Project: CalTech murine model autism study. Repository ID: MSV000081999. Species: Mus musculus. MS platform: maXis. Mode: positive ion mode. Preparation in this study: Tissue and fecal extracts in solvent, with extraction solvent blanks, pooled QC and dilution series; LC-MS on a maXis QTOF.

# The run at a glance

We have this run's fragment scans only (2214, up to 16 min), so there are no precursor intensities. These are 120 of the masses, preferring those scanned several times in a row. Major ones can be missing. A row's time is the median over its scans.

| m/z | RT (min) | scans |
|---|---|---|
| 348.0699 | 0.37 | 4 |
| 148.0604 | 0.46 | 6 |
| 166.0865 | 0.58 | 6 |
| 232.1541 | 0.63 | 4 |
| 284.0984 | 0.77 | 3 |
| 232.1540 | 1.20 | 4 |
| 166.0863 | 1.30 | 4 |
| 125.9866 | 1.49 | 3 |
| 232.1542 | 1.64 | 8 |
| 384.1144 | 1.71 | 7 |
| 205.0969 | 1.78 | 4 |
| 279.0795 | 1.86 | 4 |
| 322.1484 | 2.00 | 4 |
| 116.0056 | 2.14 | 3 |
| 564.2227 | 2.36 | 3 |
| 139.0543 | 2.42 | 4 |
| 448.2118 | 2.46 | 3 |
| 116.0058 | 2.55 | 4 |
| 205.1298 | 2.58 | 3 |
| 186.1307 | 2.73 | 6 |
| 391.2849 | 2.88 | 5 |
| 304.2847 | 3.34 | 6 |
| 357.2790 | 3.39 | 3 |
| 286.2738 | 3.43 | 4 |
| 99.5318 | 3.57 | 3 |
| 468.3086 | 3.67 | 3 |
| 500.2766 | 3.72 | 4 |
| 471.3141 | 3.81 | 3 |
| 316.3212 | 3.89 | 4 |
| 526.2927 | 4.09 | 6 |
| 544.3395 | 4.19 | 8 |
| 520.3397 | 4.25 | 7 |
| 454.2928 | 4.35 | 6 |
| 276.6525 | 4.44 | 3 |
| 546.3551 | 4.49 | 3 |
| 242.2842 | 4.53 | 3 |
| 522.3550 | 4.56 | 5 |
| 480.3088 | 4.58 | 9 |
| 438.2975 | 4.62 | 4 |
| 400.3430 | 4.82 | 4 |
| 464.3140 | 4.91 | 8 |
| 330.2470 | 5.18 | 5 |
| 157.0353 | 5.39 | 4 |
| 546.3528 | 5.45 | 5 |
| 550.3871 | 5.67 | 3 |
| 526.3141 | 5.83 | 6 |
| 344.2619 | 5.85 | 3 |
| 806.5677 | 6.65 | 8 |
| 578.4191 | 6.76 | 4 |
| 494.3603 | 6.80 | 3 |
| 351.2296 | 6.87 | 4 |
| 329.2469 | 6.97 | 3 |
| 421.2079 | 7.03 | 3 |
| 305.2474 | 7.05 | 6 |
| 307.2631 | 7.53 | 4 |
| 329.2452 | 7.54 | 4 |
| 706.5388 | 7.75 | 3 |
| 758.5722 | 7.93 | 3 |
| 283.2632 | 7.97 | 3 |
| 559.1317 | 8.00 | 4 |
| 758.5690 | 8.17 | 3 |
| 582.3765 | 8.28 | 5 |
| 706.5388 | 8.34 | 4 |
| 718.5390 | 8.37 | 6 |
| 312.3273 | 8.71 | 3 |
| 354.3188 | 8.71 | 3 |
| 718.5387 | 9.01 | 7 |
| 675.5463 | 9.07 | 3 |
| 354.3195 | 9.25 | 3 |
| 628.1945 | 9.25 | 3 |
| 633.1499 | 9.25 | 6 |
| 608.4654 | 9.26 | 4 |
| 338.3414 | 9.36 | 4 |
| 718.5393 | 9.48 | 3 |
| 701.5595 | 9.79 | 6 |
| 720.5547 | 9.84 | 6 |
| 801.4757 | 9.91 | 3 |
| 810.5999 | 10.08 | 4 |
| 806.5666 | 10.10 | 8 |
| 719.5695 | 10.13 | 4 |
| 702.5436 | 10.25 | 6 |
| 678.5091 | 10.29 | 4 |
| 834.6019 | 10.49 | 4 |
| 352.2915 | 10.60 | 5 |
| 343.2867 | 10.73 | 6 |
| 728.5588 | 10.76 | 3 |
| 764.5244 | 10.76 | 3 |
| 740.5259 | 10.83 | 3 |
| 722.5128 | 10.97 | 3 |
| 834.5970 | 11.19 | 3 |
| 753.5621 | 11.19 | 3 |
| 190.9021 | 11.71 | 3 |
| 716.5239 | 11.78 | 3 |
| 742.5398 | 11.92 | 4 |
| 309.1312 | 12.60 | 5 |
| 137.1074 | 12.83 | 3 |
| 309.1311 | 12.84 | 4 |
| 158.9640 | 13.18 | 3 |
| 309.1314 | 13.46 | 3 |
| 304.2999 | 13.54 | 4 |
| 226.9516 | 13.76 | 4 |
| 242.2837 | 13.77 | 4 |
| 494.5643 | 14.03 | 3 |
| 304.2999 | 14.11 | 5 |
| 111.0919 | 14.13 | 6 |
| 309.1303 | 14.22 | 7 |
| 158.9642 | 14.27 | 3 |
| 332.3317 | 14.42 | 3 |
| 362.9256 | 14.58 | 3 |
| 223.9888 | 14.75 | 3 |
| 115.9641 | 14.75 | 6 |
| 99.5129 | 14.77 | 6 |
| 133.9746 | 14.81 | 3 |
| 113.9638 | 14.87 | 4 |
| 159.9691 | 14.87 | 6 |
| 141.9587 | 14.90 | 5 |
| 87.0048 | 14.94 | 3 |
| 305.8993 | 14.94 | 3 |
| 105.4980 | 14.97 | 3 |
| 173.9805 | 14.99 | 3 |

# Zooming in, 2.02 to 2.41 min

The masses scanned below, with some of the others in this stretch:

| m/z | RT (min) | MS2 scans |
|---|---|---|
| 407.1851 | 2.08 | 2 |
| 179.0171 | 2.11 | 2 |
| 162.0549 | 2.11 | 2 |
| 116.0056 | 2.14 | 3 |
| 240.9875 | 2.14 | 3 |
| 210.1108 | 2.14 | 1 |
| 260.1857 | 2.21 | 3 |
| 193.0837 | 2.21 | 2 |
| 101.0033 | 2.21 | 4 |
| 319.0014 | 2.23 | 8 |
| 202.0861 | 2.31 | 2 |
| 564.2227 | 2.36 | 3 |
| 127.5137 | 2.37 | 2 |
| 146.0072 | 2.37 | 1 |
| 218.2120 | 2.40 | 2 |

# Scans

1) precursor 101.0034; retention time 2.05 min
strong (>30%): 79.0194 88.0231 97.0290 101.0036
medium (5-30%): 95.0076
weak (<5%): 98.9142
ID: Ion formula probably C2H6NaOS+. Possibly formed in the source. Much of the strong signal is not assigned to this ion.

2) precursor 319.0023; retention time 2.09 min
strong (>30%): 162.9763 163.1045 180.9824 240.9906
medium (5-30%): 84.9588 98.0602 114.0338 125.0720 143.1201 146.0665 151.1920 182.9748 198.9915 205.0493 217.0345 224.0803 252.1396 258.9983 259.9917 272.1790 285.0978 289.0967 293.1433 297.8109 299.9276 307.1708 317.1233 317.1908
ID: Not annotated.

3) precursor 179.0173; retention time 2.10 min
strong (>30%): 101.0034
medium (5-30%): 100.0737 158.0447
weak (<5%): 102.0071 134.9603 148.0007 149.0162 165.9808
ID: Ion formula probably C4H12NaO2S2+. This scan alone may not settle the call.
Peak formulas, by exact mass:
m/z 101.0034 C2H6NaOS+ (loss of C2H6OS)

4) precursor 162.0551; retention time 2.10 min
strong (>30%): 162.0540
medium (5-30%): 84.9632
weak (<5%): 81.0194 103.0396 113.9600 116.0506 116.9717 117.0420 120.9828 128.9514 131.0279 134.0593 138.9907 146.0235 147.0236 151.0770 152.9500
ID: Ion C9H8NO2+, likely [M+H]+ of C9H7NO2; structure open.

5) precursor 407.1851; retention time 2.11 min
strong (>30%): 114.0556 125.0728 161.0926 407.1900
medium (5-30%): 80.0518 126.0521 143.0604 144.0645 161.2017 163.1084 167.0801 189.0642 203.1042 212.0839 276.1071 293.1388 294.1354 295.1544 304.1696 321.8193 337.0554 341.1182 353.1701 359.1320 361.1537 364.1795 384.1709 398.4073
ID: Precursor loses HNCO to 364.1795. By mass alone: 114.0556 C5H8NO2+.

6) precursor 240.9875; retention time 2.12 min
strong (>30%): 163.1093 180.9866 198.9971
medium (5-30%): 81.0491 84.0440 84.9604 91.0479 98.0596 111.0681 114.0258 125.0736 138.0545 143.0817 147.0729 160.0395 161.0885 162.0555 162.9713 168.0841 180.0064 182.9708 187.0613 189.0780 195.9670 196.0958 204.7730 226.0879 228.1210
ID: No annotation.

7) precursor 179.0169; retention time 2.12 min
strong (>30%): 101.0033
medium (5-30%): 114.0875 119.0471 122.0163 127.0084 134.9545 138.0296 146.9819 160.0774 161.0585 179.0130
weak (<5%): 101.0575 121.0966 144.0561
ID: Ion formula probably C4H12NaO2S2+. This scan alone may not settle the call.
Peak formulas, by exact mass:
m/z 134.9545 CH4NaO2S2+ (loss of C3H8)
m/z 101.0033 C2H6NaOS+ (loss of C2H6OS)

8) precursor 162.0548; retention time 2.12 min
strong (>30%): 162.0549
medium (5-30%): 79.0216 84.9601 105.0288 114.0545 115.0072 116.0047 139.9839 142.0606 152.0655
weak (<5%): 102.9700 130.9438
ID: Ion formula probably C9H8NO2+. This scan alone may not settle the call.

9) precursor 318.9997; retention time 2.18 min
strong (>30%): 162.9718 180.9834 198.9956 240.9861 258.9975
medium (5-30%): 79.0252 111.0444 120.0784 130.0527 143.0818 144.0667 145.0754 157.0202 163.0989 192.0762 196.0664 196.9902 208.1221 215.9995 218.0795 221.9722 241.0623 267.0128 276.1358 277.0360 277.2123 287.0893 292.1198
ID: By mass alone: 111.0444 C6H7O2+.

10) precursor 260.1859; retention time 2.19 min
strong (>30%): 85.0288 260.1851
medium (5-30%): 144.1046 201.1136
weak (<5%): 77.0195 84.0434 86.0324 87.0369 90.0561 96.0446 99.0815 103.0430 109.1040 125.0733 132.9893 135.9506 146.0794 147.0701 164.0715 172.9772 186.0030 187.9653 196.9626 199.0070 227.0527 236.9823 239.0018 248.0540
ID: Composition C13H26NO4+; not identified further. Class: Fatty Acyls.
Peak formulas, by exact mass:
m/z 260.1851 C13H26NO4+ precursor
m/z 85.0288 C4H5O2+ (loss of C9H21NO2)
m/z 84.0434 C4H6NO+ (loss of C9H20O3)

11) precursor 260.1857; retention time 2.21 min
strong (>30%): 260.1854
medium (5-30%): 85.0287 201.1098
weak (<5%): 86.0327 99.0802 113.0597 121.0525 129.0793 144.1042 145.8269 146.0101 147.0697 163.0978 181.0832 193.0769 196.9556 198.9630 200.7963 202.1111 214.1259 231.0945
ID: Composition C13H26NO4+; not identified further.
Peak formulas, by exact mass:
m/z 260.1854 C13H26NO4+ precursor
m/z 85.0287 C4H5O2+ (loss of C9H21NO2)

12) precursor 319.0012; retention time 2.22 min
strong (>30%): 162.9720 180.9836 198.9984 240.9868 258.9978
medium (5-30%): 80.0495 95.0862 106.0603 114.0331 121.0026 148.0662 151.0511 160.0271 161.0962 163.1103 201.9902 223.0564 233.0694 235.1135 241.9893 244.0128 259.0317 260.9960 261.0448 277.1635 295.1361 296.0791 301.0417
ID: By mass alone: 95.0862 C7H11+, 80.0495 C5H6N+.

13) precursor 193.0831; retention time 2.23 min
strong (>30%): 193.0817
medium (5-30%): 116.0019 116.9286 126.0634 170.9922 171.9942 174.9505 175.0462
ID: Ion formula probably C9H14NaO3+. Another ion of the same compound would help confirm this.

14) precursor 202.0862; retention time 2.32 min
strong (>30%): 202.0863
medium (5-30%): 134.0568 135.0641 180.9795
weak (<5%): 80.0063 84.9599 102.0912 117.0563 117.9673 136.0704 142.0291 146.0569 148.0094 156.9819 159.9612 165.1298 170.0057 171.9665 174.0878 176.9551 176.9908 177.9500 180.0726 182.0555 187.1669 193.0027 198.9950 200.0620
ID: Ion formula probably C12H12NO2+.

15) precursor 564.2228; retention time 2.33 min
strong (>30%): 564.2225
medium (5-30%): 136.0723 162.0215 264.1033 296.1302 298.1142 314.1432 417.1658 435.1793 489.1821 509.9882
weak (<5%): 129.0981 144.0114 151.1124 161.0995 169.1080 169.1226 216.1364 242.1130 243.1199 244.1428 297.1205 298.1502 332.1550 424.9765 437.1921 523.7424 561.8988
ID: Precursor loses C5H7NO3 to 435.1793. By mass alone: 169.1226 C10H17O2+, 151.1124 C10H15O+.

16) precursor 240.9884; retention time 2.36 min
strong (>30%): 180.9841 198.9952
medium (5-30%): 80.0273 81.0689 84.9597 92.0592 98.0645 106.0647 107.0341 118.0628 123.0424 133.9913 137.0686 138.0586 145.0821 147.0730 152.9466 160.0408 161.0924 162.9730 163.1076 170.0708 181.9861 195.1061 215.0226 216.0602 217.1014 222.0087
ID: Unassigned.

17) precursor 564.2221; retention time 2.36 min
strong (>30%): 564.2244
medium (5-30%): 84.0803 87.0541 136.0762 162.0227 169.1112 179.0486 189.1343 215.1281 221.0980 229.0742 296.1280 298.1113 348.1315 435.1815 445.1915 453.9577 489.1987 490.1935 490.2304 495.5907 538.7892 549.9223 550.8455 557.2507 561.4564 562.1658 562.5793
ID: Precursor loses C5H7NO3 to 435.1815. By mass alone: 136.0762 C8H10NO+, 87.0541 C3H7N2O+, 84.0803 C5H10N+. Often a marker: 136.0762 (tyrosine immonium), 84.0803 (lysine or pipecolate immonium); isomers are possible.

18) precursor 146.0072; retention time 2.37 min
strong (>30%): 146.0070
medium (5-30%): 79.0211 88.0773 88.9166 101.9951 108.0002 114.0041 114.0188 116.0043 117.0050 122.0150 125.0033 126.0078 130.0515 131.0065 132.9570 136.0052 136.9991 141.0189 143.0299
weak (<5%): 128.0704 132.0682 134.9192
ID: By mass alone: 114.0188 C4H4NO3+.

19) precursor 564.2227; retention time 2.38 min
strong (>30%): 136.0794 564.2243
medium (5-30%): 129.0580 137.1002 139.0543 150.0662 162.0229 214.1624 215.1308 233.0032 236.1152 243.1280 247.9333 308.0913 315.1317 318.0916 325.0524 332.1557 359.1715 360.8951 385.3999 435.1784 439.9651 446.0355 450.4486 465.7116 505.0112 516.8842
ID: Precursor loses C5H7NO3 to 435.1784.

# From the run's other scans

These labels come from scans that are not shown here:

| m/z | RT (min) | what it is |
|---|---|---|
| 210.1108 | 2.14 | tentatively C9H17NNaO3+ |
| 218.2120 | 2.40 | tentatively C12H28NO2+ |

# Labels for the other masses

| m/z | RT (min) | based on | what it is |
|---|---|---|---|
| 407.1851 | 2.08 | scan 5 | unassigned |
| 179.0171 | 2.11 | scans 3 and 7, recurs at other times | tentatively C4H12NaO2S2+ (perhaps background, or a peak's tail) |
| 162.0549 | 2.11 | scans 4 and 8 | probably C9H7NO2 [M+H]+ |
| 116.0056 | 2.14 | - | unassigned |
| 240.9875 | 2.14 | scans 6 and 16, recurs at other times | unassigned (perhaps background, or a peak's tail) |
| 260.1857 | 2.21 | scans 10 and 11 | C13H26NO4+ |
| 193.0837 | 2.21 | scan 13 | tentatively C9H14NaO3+ |
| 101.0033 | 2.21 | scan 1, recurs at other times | tentatively C2H6NaOS+ (the spectrum may be mixed) (perhaps background, or a peak's tail) |
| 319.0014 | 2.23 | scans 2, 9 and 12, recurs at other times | unassigned (perhaps background, or a peak's tail) |
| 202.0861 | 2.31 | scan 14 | tentatively C12H12NO2+ |
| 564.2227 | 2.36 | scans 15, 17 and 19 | unassigned |
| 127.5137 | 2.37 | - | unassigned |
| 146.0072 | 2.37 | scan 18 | unassigned |